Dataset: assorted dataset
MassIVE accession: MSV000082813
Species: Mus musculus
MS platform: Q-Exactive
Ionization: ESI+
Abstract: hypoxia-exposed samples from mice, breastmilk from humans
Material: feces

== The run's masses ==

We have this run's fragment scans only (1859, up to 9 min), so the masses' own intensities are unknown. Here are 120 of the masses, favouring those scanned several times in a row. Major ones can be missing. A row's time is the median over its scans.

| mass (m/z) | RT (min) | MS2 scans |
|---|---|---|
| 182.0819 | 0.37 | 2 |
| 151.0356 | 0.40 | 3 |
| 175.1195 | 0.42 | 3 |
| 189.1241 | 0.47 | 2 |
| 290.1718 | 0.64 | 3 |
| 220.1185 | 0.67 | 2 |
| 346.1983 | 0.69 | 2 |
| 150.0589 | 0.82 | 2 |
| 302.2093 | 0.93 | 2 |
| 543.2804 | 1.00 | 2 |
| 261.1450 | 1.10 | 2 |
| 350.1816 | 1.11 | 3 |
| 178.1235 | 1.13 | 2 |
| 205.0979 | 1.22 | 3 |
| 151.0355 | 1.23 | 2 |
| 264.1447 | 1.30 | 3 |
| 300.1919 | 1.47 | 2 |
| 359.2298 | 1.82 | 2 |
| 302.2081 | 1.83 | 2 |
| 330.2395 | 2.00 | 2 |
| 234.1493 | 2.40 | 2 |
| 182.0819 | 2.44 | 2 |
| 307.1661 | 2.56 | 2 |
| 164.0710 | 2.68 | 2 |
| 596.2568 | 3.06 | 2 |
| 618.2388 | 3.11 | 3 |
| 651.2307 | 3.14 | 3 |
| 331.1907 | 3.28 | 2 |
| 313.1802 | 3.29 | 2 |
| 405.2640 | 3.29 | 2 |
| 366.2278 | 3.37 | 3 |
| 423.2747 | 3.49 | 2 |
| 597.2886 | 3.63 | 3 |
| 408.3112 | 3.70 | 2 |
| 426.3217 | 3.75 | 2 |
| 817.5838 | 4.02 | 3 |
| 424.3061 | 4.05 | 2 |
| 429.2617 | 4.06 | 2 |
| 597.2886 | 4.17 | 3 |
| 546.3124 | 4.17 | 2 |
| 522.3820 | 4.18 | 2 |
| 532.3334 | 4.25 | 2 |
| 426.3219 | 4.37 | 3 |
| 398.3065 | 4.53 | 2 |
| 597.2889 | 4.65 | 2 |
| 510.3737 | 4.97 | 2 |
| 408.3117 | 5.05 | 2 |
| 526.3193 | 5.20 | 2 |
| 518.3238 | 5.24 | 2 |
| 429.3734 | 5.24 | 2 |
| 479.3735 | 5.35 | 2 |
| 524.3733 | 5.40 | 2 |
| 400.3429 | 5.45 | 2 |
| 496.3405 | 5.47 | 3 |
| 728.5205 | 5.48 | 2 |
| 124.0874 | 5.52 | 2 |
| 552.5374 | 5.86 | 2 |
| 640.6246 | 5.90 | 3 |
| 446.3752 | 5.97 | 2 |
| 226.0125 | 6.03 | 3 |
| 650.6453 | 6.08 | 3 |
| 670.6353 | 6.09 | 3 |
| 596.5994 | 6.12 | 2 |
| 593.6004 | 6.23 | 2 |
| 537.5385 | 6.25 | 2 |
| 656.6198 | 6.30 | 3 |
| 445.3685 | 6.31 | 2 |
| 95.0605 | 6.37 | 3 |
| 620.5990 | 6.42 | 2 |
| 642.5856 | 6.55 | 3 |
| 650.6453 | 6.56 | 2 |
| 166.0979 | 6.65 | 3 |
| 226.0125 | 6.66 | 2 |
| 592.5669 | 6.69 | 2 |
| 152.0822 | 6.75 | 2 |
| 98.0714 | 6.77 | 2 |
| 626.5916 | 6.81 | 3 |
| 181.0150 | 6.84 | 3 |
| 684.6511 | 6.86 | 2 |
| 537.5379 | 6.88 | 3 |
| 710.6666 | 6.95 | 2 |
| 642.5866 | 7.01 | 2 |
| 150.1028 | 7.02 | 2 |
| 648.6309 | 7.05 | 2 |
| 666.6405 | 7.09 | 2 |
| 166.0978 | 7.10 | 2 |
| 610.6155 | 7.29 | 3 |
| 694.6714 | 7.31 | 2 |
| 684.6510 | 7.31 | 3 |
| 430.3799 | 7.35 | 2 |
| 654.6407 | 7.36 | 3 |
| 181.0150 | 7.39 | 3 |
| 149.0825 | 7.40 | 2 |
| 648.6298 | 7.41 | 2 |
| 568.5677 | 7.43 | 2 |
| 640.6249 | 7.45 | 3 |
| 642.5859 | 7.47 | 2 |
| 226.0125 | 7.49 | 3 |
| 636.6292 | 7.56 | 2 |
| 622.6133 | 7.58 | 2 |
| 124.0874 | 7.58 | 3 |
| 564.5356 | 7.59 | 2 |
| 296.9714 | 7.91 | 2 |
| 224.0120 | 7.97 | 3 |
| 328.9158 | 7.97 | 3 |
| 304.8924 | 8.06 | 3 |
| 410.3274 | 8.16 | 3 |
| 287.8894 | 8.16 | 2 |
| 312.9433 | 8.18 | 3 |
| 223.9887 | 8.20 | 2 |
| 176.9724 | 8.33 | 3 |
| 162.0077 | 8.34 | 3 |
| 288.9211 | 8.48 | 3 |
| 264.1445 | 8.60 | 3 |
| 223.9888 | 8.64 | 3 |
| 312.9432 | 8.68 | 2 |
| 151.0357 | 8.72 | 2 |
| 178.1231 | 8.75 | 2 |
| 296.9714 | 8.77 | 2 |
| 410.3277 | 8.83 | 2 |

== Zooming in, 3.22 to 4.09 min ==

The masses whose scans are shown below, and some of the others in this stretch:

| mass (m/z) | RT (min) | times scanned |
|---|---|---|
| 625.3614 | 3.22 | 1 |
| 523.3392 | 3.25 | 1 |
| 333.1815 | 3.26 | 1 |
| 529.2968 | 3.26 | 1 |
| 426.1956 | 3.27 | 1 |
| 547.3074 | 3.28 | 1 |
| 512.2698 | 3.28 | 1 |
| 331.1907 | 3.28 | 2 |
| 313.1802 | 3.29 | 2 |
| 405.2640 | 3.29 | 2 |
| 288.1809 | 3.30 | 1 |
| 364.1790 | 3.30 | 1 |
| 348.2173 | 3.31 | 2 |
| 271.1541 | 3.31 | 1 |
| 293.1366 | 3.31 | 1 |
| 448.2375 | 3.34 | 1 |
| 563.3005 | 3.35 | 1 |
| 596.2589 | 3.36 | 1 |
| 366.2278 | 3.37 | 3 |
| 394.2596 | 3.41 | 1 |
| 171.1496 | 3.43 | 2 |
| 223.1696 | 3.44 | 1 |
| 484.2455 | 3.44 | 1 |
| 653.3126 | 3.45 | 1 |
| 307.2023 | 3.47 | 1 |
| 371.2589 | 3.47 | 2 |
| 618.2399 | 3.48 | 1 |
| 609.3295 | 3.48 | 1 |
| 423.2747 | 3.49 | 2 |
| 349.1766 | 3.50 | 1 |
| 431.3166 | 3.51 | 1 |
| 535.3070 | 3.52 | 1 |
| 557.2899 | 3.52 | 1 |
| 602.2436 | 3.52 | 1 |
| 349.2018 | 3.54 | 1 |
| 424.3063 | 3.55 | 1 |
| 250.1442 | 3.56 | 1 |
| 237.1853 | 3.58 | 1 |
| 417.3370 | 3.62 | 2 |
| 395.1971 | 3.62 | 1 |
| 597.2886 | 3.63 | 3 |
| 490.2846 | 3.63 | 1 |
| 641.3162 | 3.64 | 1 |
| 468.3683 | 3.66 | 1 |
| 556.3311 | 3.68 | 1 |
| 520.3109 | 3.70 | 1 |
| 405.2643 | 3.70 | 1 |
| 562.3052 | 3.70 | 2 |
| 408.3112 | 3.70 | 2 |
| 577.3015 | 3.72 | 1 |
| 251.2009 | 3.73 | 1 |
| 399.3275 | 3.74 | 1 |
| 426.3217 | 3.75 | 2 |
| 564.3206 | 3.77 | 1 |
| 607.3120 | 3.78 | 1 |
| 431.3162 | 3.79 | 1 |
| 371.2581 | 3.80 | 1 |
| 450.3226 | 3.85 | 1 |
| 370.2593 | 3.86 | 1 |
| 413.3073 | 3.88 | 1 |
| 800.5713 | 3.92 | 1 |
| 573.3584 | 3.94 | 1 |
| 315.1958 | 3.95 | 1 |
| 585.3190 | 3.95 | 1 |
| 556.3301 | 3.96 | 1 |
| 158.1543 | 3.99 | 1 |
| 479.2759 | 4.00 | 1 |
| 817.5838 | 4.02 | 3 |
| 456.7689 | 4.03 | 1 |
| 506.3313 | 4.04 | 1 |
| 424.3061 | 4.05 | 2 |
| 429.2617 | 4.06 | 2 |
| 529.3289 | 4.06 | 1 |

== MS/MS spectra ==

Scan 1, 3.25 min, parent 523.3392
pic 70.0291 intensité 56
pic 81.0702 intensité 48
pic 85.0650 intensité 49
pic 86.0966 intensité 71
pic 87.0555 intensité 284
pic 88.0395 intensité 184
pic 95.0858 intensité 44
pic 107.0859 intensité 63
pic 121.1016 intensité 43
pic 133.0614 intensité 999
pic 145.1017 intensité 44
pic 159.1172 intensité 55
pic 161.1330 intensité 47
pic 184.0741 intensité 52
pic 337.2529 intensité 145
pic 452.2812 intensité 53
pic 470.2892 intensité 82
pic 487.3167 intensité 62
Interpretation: Likely formula C28H46N2O7 ([M+H]+, ion C28H47N2O7+). Confidence 0.95. Likely class: Steroids and steroid derivatives.
Peaks: 70.0291 C3H4NO+; 81.0702 C6H9+; 85.0650 C5H9O+; 86.0966 C5H12N+; 87.0555 C3H7N2O+; 88.0395 C3H6NO2+; 95.0858 C7H11+; 107.0859 C8H11+; 121.1016 C9H13+; 133.0614 C4H9N2O3+; 145.1017 C11H13+; 159.1172 C12H15+; 161.1330 C12H17+; 452.2812 C28H38NO4+; 487.3167 C28H43N2O5+ loss of 2 H2O

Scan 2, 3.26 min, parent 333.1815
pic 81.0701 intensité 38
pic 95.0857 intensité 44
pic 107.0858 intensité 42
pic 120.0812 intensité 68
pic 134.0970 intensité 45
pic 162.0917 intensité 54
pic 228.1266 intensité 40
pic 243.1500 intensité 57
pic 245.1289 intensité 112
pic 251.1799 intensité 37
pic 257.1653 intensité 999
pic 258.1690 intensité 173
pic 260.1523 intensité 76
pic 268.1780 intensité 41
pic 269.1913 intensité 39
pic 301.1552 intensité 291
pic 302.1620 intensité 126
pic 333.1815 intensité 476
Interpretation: Likely formula C18H24N2O4 ([M+H]+, ion C18H25N2O4+). Confidence 0.95.
Peaks: 95.0857 C7H11+; 107.0858 C8H11+; 120.0812 C8H10N+; 134.0970 C9H12N+; 162.0917 C10H12NO+; 243.1500 C15H19N2O+ loss of C3H6O3; 245.1289 C14H17N2O2+ loss of C4H8O2; 257.1653 C16H21N2O+ loss of C2H4O3; 301.1552 C17H21N2O3+ loss of CH4O; 333.1815 C18H25N2O4+ (precursor)

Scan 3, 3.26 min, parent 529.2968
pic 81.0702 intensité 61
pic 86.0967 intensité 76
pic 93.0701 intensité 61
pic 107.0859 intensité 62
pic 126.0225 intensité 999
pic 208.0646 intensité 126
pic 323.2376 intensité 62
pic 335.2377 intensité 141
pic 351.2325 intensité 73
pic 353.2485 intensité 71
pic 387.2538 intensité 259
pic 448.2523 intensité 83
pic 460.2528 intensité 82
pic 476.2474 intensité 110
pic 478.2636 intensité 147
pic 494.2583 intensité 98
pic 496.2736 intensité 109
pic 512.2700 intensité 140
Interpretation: Tentative composition C26H45N2O7S+. Another ion of the same compound would help confirm this. Confidence 0.56.
Peaks: 81.0702 C6H9+; 86.0967 C5H12N+; 93.0701 C7H9+; 107.0859 C8H11+; 126.0225 C2H8NO3S+; 208.0646 C7H14NO4S+; 387.2538 C24H35O4+; 448.2523 C25H38NO4S+; 476.2474 C26H38NO5S+ loss of 2 H2O + NH3; 494.2583 C26H40NO6S+ loss of H2O + NH3; 512.2700 C26H42NO7S+ loss of NH3

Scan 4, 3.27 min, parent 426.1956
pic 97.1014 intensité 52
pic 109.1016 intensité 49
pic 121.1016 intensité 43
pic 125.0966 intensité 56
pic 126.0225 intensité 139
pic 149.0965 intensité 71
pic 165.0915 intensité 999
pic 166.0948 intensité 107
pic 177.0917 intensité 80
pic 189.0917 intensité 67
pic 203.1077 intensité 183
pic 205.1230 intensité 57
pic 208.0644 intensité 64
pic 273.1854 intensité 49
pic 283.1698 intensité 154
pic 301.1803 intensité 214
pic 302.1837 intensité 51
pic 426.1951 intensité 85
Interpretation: Likely formula C21H31NO6S ([M+H]+, ion C21H32NO6S+). Confidence 0.83.
Peaks: 97.1014 C7H13+; 109.1016 C8H13+; 121.1016 C9H13+; 125.0966 C8H13O+; 126.0225 C2H8NO3S+; 149.0965 C10H13O+; 165.0915 C10H13O2+; 177.0917 C11H13O2+; 189.0917 C12H13O2+; 203.1077 C13H15O2+; 205.1230 C13H17O2+; 208.0644 C7H14NO4S+; 273.1854 C18H25O2+; 283.1698 C19H23O2+; 301.1803 C19H25O3+; 426.1951 C21H32NO6S+ (precursor)

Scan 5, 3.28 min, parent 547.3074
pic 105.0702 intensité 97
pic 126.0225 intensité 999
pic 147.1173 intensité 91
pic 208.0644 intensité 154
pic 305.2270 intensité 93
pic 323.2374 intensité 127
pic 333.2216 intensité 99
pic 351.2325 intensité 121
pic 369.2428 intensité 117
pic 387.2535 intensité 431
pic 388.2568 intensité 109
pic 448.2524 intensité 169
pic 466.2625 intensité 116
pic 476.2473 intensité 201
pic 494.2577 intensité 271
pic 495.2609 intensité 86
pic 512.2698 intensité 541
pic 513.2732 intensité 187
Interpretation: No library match. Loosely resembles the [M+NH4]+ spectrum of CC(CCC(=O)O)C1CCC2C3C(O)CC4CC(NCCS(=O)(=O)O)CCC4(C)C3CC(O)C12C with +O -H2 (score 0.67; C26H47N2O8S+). Candidate ion formulas, none certain: C26H47N2O8S+ 0.11. Neutral losses: H2O + NH3 to 512.2698. Small ions: 147.1173 C11H15+, 105.0702 C8H9+.

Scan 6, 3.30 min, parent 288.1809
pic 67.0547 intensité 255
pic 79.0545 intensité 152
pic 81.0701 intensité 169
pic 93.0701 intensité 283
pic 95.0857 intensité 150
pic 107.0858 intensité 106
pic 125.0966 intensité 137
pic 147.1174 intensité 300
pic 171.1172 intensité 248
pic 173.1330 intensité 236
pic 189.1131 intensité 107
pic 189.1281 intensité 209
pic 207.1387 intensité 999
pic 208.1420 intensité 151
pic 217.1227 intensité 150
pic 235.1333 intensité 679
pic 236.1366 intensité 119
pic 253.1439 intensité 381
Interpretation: Likely formula C14H22O5 ([M+NH4]+, ion C14H26NO5+). Confidence 0.98.
Peaks: 67.0547 C5H7+; 79.0545 C6H7+; 81.0701 C6H9+; 93.0701 C7H9+; 95.0857 C7H11+; 107.0858 C8H11+; 125.0966 C8H13O+; 147.1174 C11H15+; 171.1172 C13H15+; 173.1330 C13H17+; 189.1131 C9H17O4+ loss of C5H9NO; 189.1281 C13H17O+; 207.1387 C13H19O2+; 217.1227 C14H17O2+; 235.1333 C14H19O3+ loss of 2 H2O + NH3; 253.1439 C14H21O4+ loss of H2O + NH3

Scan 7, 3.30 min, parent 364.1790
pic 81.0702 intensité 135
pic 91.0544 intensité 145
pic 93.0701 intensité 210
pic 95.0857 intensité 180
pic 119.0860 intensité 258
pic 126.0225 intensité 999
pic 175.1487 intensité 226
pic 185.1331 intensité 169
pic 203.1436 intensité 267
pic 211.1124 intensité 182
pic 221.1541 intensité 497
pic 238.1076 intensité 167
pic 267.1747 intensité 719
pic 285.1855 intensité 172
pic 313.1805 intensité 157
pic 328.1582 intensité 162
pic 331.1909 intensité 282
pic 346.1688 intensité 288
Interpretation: A weak lead: FA 14:2;O2 amide of taurine, C16H29NO6S, [M+H]+. Confidence 0.67.
Peaks: 81.0702 C6H9+; 91.0544 C7H7+; 93.0701 C7H9+; 95.0857 C7H11+; 119.0860 C9H11+; 126.0225 C2H8NO3S+; 175.1487 C13H19+; 185.1331 C14H17+; 203.1436 C14H19O+; 211.1124 C15H15O+; 221.1541 C14H21O2+; 328.1582 C16H26NO4S+ loss of 2 H2O; 346.1688 C16H28NO5S+ loss of H2O

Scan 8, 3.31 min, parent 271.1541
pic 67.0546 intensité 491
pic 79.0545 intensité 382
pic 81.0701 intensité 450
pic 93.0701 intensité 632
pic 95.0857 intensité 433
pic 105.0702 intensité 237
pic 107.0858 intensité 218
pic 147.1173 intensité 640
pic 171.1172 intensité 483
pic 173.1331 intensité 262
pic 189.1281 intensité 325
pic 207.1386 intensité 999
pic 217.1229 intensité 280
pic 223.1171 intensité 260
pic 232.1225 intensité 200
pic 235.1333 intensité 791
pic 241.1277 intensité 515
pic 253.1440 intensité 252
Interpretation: Appears at about the same time as scan 6, and the two masses fit one molecule, C14H22O5, as [M+NH4]+ there and [M+H]+ here. That would make the ion C14H23O5+.
Peaks: 67.0546 C5H7+; 79.0545 C6H7+; 81.0701 C6H9+; 93.0701 C7H9+; 95.0857 C7H11+; 105.0702 C8H9+; 107.0858 C8H11+; 147.1173 C11H15+; 171.1172 C13H15+; 173.1331 C13H17+; 189.1281 C13H17O+; 207.1386 C13H19O2+ loss of CH2O2 + H2O; 217.1229 C14H17O2+ loss of 3 H2O; 235.1333 C14H19O3+ loss of 2 H2O; 253.1440 C14H21O4+ loss of H2O

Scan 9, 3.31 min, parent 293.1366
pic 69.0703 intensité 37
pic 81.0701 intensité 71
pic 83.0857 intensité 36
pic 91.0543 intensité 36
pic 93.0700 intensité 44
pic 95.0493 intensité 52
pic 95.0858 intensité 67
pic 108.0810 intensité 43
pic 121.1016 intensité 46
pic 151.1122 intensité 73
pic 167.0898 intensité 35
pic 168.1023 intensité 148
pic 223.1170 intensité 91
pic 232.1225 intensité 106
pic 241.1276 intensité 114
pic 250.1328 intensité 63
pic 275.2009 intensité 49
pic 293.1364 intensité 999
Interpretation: Elutes with scan 6, and together they fit one molecule, C14H22O5, as [M+NH4]+ there and [M+Na]+ here. That would make the ion C14H22NaO5+.

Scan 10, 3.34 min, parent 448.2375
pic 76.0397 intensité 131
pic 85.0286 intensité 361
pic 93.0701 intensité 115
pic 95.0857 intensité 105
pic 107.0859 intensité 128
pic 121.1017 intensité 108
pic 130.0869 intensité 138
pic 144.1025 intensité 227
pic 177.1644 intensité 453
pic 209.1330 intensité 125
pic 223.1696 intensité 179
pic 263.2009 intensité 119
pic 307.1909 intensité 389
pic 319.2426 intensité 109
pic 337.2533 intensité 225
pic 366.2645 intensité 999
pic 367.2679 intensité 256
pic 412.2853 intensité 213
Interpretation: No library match. Candidate ion formulas, none certain: C21H38NO7S+ 0.19. Small ions: 144.1025 C7H14NO2+, 130.0869 C6H12NO2+, 121.1017 C9H13+, 107.0859 C8H11+, 95.0857 C7H11+, 93.0701 C7H9+, 85.0286 C4H5O2+, 76.0397 C2H6NO2+.

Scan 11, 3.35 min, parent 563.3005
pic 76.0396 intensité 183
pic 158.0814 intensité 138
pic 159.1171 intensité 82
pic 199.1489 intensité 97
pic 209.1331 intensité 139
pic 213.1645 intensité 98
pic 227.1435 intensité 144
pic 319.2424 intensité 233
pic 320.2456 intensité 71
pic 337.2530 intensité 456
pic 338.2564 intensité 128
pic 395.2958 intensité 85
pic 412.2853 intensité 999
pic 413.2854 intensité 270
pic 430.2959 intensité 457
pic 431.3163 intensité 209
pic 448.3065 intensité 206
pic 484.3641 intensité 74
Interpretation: The ion is C26H47N2O9S+.

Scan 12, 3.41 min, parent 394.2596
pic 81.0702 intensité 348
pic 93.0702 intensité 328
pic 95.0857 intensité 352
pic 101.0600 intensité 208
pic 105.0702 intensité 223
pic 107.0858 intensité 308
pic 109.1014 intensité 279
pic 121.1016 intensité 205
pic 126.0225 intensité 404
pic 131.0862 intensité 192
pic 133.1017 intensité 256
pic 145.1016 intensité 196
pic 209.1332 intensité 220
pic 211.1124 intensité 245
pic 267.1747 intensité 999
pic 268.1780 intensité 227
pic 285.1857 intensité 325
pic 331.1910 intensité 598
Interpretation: The ion is C22H36NO5+. Confidence 0.97. Likely class: Prenol lipids. This scan alone may not settle the call.
Peaks: 81.0702 C6H9+; 93.0702 C7H9+; 95.0857 C7H11+; 101.0600 C5H9O2+; 105.0702 C8H9+; 107.0858 C8H11+; 109.1014 C8H13+; 121.1016 C9H13+; 131.0862 C10H11+; 133.1017 C10H13+; 145.1016 C11H13+; 209.1332 C16H17+; 211.1124 C15H15O+; 267.1747 C19H23O+; 285.1857 C19H25O2+; 331.1910 C20H27O4+

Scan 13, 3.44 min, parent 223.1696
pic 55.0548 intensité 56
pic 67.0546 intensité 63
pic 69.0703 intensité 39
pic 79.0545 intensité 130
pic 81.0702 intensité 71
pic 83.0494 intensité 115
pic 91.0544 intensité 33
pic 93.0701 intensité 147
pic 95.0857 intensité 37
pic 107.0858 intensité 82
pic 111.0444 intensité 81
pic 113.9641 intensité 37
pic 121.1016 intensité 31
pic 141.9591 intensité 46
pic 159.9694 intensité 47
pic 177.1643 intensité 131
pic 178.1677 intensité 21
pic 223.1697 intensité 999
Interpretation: Likely formula C14H22O2 ([M+H]+, ion C14H23O2+). Confidence 0.71.
Peaks: 55.0548 C4H7+; 67.0546 C5H7+; 69.0703 C5H9+; 79.0545 C6H7+; 81.0702 C6H9+; 83.0494 C5H7O+; 91.0544 C7H7+; 93.0701 C7H9+; 95.0857 C7H11+; 107.0858 C8H11+; 111.0444 C6H7O2+; 121.1016 C9H13+; 177.1643 C13H21+ loss of CH2O2; 223.1697 C14H23O2+ (precursor)

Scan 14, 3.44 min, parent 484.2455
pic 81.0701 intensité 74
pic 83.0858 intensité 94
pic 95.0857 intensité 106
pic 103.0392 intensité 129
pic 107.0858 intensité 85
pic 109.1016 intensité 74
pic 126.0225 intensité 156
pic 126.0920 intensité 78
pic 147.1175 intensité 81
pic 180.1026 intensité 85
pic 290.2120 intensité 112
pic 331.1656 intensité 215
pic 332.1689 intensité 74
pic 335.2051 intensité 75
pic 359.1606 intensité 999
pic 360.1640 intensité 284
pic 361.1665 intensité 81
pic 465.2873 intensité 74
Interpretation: The ion is C26H34N3O6+. Confidence 0.94. Likely class: Tetrapyrroles and derivatives. This scan alone may not settle the call.
Peaks: 81.0701 C6H9+; 83.0858 C6H11+; 95.0857 C7H11+; 103.0392 C4H7O3+; 107.0858 C8H11+; 109.1016 C8H13+; 126.0920 C7H12NO+; 147.1175 C11H15+; 180.1026 C10H14NO2+; 290.2120 C18H28NO2+; 331.1656 C18H23N2O4+; 359.1606 C19H23N2O5+

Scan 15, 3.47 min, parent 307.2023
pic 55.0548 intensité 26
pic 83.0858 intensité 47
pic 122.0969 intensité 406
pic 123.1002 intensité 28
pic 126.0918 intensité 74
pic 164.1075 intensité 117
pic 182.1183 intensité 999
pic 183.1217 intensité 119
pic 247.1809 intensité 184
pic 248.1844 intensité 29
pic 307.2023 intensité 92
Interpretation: Tentative composition C17H27N2O3+. Confidence 0.51.
Peaks: 83.0858 C6H11+; 122.0969 C8H12N+; 126.0918 C7H12NO+; 164.1075 C10H14NO+; 182.1183 C10H16NO2+; 247.1809 C15H23N2O+ loss of C2H4O2; 307.2023 C17H27N2O3+ (precursor)

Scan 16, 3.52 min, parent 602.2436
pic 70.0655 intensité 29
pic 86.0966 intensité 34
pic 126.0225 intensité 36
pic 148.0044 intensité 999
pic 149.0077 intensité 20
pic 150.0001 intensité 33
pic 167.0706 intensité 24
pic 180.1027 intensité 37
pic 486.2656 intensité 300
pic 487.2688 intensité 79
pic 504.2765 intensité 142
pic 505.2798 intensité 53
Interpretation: [M+Na]+ of C26H45NO9S2: taurodeoxycholic acid 3-sulfate, CC(CCC(=O)NCCS(=O)(=O)O)C1CCC2C3CCC4CC(OS(=O)(=O)O)CCC4(C)C3CC(O)C12C, or an isomer much like it. Confidence 0.96. Likely class: Steroids and steroid derivatives.
Peaks: 148.0044 C2H7NNaO3S+; 504.2765 C26H43NNaO5S+ loss of H2O4S
Ranked candidates for C26H45NO9S2 [M+Na]+: taurodeoxycholic acid 3-sulfate, CC(CCC(=O)NCCS(=O)(=O)O)C1CCC2C3CCC4CC(OS(=O)(=O)O)CCC4(C)C3CC(O)C12C 34%; Taurochenodeoxycholic acid 3-sulfate, CC(CCC(=O)NCCS(=O)(=O)O)C1CCC2C3C(O)CC4CC(OS(=O)(=O)O)CCC4(C)C3CCC12C 8%; Taurochenodeoxycholic acid 7-sulfate, CC(CCC(=O)NCCS(=O)(=O)O)C1CCC2C3C(OS(=O)(=O)O)CC4CC(O)CCC4(C)C3CCC12C 5%; none of these 53%

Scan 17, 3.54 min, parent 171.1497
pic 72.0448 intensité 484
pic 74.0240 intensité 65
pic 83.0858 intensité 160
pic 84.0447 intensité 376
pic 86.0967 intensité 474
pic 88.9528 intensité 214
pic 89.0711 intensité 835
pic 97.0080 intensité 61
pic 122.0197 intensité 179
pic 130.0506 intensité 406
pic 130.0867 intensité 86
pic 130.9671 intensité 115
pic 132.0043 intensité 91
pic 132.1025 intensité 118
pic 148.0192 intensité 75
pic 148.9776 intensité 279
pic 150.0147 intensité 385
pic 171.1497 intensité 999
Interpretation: Likely formula C9H18N2O ([M+H]+, ion C9H19N2O+). Confidence 0.94.
Peaks: 72.0448 C3H6NO+ loss of C6H13N; 83.0858 C6H11+ loss of C3H8N2O; 84.0447 C4H6NO+ loss of C5H13N; 86.0967 C5H12N+ loss of C4H7NO; 89.0711 C3H9N2O+ loss of C6H10; 171.1497 C9H19N2O+ (precursor)

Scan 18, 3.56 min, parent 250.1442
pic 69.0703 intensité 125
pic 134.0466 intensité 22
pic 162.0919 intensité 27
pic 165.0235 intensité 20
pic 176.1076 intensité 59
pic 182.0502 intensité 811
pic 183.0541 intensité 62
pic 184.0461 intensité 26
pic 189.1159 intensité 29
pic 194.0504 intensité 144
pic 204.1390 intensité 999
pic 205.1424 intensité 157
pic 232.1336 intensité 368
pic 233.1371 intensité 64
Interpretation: The ion is C14H20NO3+. Confidence 1.00.
Peaks: 69.0703 C5H9+; 176.1076 C11H14NO+ loss of C3H6O2; 204.1390 C13H18NO+ loss of CH2O2; 232.1336 C14H18NO2+ loss of H2O

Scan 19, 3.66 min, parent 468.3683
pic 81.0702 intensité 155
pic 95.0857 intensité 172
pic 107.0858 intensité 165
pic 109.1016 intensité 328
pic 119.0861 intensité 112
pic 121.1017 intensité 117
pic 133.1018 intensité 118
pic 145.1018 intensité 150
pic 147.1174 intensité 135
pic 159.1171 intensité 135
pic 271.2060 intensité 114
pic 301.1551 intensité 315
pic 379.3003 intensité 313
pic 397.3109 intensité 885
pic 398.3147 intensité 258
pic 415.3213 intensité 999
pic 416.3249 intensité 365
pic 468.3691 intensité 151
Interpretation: Likely formula C27H46O5 ([M+NH4]+, ion C27H50NO5+). Confidence 0.94. Likely class: Steroids and steroid derivatives.
Peaks: 81.0702 C6H9+; 95.0857 C7H11+; 107.0858 C8H11+; 109.1016 C8H13+; 119.0861 C9H11+; 121.1017 C9H13+; 133.1018 C10H13+; 145.1018 C11H13+; 147.1174 C11H15+; 159.1171 C12H15+; 379.3003 C27H39O+; 397.3109 C27H41O2+; 415.3213 C27H43O3+ loss of 2 H2O + NH3; 468.3691 C27H50NO5+ (precursor)

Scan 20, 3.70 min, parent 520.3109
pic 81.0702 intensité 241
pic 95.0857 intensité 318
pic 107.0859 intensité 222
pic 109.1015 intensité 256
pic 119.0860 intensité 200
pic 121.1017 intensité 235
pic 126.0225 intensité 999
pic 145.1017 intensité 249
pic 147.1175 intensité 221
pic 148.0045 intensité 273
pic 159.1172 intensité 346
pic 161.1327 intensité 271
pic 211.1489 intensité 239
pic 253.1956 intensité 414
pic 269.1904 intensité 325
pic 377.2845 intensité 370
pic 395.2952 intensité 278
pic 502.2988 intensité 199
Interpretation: Precursor ion composition C29H46NO5S+; no structure assigned.
Peaks: 81.0702 C6H9+; 95.0857 C7H11+; 107.0859 C8H11+; 109.1015 C8H13+; 119.0860 C9H11+; 121.1017 C9H13+; 126.0225 C2H8NO3S+; 145.1017 C11H13+; 147.1175 C11H15+; 159.1172 C12H15+; 161.1327 C12H17+; 211.1489 C16H19+; 253.1956 C19H25+; 269.1904 C19H25O+; 377.2845 C27H37O+; 395.2952 C27H39O2+; 502.2988 C29H44NO4S+ loss of H2O

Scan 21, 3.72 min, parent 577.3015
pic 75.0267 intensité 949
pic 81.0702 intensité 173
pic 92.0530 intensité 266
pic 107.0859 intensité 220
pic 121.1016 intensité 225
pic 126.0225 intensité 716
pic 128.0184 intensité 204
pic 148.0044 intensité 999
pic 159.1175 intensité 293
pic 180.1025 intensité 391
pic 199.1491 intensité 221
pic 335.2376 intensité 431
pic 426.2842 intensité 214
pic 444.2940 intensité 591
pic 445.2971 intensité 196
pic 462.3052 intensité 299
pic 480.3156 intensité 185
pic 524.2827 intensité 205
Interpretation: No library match. No formula scored well. Small ions: 159.1175 C12H15+, 121.1016 C9H13+, 107.0859 C8H11+, 81.0702 C6H9+.

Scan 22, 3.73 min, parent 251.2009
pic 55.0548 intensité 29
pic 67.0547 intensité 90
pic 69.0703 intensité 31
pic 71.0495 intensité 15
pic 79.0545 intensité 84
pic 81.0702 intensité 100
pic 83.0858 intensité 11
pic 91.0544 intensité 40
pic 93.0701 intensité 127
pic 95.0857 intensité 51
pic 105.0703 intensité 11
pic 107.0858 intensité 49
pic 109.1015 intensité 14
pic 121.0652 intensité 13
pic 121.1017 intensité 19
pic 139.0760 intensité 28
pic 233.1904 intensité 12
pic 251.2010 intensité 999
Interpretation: The ion is C16H27O2+. Confidence 1.00. Likely class: Fatty Acyls.
Peaks: 55.0548 C4H7+; 67.0547 C5H7+; 69.0703 C5H9+; 71.0495 C4H7O+; 79.0545 C6H7+; 81.0702 C6H9+; 83.0858 C6H11+; 91.0544 C7H7+; 93.0701 C7H9+; 95.0857 C7H11+; 105.0703 C8H9+; 107.0858 C8H11+; 109.1015 C8H13+; 121.0652 C8H9O+; 121.1017 C9H13+; 139.0760 C8H11O2+; 233.1904 C16H25O+ loss of H2O; 251.2010 C16H27O2+ (precursor)

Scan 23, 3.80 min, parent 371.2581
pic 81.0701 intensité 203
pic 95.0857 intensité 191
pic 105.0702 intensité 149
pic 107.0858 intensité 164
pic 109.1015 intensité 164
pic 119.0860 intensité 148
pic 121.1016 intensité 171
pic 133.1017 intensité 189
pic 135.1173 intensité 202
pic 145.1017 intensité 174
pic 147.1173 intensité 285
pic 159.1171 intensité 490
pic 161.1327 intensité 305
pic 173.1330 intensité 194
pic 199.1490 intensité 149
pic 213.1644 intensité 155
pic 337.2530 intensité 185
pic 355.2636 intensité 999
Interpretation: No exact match. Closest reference: Muricholic acid, CC(CCC(=O)O)C1CCC2C3C(O)C(O)C4CC(O)CCC4(C)C3CCC12C ([M+H-2H2O]+ 373.2737), shifted by -2.0157 (-H2). That gives C24H35O3+.
Peaks: 81.0701 C6H9+; 95.0857 C7H11+; 105.0702 C8H9+; 107.0858 C8H11+; 109.1015 C8H13+; 119.0860 C9H11+; 121.1016 C9H13+; 133.1017 C10H13+; 135.1173 C10H15+; 145.1017 C11H13+; 147.1173 C11H15+; 159.1171 C12H15+; 161.1327 C12H17+; 173.1330 C13H17+; 199.1490 C15H19+; 213.1644 C16H21+

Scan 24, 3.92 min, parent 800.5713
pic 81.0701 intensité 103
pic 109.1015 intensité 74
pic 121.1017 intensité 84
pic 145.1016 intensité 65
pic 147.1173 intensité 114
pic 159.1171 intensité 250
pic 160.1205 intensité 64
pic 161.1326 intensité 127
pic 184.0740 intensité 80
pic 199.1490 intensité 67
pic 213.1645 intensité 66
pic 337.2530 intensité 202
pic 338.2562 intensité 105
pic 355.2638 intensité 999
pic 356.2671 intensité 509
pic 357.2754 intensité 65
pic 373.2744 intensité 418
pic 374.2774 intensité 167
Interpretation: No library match. No formula scored well. Small ions: 161.1326 C12H17+, 159.1171 C12H15+, 147.1173 C11H15+, 145.1016 C11H13+, 121.1017 C9H13+, 109.1015 C8H13+, 81.0701 C6H9+.

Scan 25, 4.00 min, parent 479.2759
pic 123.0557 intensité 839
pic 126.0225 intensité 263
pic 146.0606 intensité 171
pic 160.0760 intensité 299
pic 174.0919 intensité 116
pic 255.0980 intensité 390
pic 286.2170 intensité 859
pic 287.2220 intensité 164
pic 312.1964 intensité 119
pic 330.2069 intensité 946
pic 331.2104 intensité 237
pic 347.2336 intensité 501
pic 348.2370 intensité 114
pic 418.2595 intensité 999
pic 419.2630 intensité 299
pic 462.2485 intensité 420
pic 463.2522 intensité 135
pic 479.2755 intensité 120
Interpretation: The ion is C25H39N2O7+. Confidence 0.92.
Peaks: 123.0557 C6H7N2O+; 146.0606 C9H8NO+; 160.0760 C10H10NO+; 174.0919 C11H12NO+; 255.0980 C11H15N2O5+; 286.2170 C19H28NO+; 312.1964 C20H26NO2+; 330.2069 C20H28NO3+; 347.2336 C20H31N2O3+; 418.2595 C24H36NO5+ loss of CH3NO2; 462.2485 C25H36NO7+ loss of NH3; 479.2755 C25H39N2O7+ (precursor)

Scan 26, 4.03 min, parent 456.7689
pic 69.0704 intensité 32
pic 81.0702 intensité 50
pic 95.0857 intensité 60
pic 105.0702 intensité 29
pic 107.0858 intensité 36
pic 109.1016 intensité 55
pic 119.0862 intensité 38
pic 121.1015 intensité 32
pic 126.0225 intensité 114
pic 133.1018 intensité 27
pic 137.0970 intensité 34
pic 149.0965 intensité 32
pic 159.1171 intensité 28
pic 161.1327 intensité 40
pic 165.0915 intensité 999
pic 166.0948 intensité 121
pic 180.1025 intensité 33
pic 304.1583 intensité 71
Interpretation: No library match. No formula scored well. Small ions: 109.1016 C8H13+, 95.0857 C7H11+.

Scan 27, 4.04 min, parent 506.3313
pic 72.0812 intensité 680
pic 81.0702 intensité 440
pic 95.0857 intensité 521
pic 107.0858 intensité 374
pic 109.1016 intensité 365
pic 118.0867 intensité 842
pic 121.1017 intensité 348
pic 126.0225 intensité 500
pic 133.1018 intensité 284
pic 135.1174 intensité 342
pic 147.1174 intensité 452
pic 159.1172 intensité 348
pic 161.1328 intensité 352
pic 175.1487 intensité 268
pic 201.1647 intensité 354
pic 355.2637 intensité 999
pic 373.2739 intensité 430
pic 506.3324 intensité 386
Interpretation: Tentatively 3alpha,7alpha-dihydroxy-5beta-cholestan-26-oyl taurine, CC(CCCC(C)C1CCC2C3C(O)CC4CC(O)CCC4(C)C3CCC12C)C(=O)NCCS(=O)(=O)O or a related isomer (C29H51NO6S, [M+H-2H2O]+). Confidence 0.50. Likely class: Steroids and steroid derivatives.
Peaks: 72.0812 C4H10N+; 81.0702 C6H9+; 95.0857 C7H11+; 107.0858 C8H11+; 109.1016 C8H13+; 118.0867 C5H12NO2+; 121.1017 C9H13+; 126.0225 C2H8NO3S+; 133.1018 C10H13+; 135.1174 C10H15+; 147.1174 C11H15+; 159.1172 C12H15+; 161.1328 C12H17+; 175.1487 C13H19+; 201.1647 C15H21+; 355.2637 C24H35O2+; 373.2739 C24H37O3+; 506.3324 C29H48NO4S+ (precursor)
Ranked candidates for C29H51NO6S [M+H-2H2O]+: 3alpha,7alpha-dihydroxy-5beta-cholestan-26-oyl taurine, CC(CCCC(C)C1CCC2C3C(O)CC4CC(O)CCC4(C)C3CCC12C)C(=O)NCCS(=O)(=O)O 21%; none of these 79%

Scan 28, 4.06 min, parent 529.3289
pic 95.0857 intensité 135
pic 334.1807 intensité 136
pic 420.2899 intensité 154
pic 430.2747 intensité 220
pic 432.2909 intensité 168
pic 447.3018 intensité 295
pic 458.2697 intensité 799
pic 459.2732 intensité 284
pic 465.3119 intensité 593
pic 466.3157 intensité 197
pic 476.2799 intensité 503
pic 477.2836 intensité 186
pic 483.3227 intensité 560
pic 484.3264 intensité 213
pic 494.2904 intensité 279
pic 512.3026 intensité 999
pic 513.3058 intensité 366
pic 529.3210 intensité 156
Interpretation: The ion is best explained as C30H45N2O6+.
Peaks: 95.0857 C7H11+; 420.2899 C28H38NO2+; 430.2747 C29H36NO2+; 432.2909 C29H38NO2+; 447.3018 C29H39N2O2+; 458.2697 C30H36NO3+; 465.3119 C29H41N2O3+ loss of CH2O2 + H2O; 476.2799 C30H38NO4+ loss of 2 H2O + NH3; 483.3227 C29H43N2O4+ loss of CH2O2; 494.2904 C30H40NO5+ loss of H2O + NH3; 512.3026 C30H42NO6+ loss of NH3

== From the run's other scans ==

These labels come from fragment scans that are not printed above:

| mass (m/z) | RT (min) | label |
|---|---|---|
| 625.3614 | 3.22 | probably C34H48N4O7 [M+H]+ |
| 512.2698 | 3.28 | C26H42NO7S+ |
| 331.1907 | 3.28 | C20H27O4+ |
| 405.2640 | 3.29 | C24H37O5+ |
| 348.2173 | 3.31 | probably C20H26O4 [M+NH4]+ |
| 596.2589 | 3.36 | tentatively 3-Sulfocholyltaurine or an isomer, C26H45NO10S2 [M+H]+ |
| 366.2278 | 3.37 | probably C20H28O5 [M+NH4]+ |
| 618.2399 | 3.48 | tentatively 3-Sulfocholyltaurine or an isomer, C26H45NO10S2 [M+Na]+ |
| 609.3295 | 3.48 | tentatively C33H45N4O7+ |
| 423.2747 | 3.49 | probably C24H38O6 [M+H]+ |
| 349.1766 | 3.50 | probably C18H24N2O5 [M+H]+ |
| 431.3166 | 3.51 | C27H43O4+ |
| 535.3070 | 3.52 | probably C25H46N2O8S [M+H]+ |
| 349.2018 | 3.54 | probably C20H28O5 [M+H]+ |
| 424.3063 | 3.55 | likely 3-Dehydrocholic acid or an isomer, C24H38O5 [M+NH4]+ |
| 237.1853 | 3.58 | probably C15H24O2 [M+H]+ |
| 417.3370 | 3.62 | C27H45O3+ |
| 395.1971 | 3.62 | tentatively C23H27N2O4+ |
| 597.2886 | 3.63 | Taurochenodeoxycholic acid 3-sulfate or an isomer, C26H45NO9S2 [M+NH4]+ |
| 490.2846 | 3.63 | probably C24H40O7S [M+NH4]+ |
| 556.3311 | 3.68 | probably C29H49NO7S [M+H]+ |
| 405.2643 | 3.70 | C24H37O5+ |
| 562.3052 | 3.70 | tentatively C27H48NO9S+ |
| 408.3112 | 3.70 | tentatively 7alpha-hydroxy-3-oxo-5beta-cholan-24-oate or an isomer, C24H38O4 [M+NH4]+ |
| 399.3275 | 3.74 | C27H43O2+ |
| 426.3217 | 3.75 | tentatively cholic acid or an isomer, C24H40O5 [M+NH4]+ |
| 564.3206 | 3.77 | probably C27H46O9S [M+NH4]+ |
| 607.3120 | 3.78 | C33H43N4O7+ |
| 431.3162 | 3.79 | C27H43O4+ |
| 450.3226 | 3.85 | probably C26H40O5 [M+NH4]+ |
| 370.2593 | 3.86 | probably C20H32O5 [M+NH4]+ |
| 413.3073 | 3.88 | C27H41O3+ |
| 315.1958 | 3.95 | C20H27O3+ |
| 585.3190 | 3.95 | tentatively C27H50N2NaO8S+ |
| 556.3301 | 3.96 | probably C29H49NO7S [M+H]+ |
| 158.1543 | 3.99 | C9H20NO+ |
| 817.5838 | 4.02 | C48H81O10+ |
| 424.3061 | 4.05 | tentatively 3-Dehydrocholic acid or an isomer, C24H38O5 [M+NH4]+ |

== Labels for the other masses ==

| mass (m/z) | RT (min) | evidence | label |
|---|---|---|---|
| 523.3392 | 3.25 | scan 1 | probably C28H46N2O7 [M+H]+ |
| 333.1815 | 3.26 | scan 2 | probably C18H24N2O4 [M+H]+ |
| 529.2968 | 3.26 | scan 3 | tentatively C26H45N2O7S+ |
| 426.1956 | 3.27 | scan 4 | probably C21H31NO6S [M+H]+ |
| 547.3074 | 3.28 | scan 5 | unassigned |
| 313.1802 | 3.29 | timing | probably [M+H-2H2O]+ of the molecule that gives 366.2278 (C20H28O5) |
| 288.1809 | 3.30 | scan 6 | probably C14H22O5 [M+NH4]+ |
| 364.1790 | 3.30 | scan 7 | tentatively FA 14:2;O2 amide of taurine, C16H29NO6S [M+H]+ |
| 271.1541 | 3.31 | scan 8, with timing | probably [M+H]+ of the molecule that gives 288.1809 (C14H22O5) |
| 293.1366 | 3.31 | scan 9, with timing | probably [M+Na]+ of the molecule that gives 288.1809 (C14H22O5) |
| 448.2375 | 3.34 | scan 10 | unassigned |
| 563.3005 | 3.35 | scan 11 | probably C26H47N2O9S+ |
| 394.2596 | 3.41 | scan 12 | probably C22H36NO5+ |
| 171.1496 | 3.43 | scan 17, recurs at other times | probably C9H18N2O [M+H]+ (perhaps background, or a peak's tail) |
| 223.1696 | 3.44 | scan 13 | probably C14H22O2 [M+H]+ |
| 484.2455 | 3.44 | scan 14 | probably C26H34N3O6+ |
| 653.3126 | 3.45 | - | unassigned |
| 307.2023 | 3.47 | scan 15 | tentatively C17H27N2O3+ |
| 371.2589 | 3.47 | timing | probably [M+H-2H2O]+ of the molecule that gives 424.3063 (likely 3-Dehydrocholic acid or an isomer) |
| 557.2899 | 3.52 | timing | probably [M+Na]+ of the molecule that gives 535.3070 (C25H46N2O8S) |
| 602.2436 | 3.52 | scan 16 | taurodeoxycholic acid 3-sulfate or an isomer, C26H45NO9S2 [M+Na]+ |
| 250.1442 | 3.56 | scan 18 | C14H20NO3+ |
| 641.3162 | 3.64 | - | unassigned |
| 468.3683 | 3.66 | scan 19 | probably C27H46O5 [M+NH4]+ |
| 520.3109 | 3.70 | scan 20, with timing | probably [M+H-2H2O]+ of the molecule that gives 556.3311 (C29H49NO7S) |
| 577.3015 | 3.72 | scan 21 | unassigned |
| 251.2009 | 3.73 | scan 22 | C16H27O2+ |
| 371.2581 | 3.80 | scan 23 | C24H35O3+ |
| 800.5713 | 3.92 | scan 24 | unassigned |
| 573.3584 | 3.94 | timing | probably [M+NH4]+ of the molecule that gives 556.3301 (C29H49NO7S) |
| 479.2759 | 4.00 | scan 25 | C25H39N2O7+ |
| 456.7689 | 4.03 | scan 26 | unassigned |
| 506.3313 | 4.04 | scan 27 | tentatively 3alpha,7alpha-dihydroxy-5beta-cholestan-26-oyl taurine or an isomer, C29H51NO6S [M+H-2H2O]+ |
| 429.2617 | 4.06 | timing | probably [M+Na]+ of the molecule that gives 424.3061 (tentatively 3-Dehydrocholic acid or an isomer) |
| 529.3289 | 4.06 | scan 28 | C30H45N2O6+ |

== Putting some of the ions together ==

- At 3.30 min, 3 masses probably come from one molecule, C14H22O5: 288.1809 [M+NH4]+, 271.1541 [M+H]+ and 293.1366 [M+Na]+.
- At 3.37 min, 2 masses probably come from one molecule, C20H28O5: 366.2278 [M+NH4]+ and 313.1802 [M+H-2H2O]+.
- At 3.52 min, 2 masses probably come from one molecule, C25H46N2O8S: 535.3070 [M+H]+ and 557.2899 [M+Na]+.
- At 3.55 min, 2 masses probably come from one molecule, likely 3-Dehydrocholic acid or an isomer (C24H38O5): 424.3063 [M+NH4]+ and 371.2589 [M+H-2H2O]+.
- At 3.68 min, 2 masses probably come from one molecule, C29H49NO7S: 556.3311 [M+H]+ and 520.3109 [M+H-2H2O]+.
- At 3.96 min, 2 masses probably come from one molecule, C29H49NO7S: 556.3301 [M+H]+ and 573.3584 [M+NH4]+.
- At 4.05 min, 2 masses probably come from one molecule, tentatively 3-Dehydrocholic acid or an isomer (C24H38O5): 424.3061 [M+NH4]+ and 429.2617 [M+Na]+.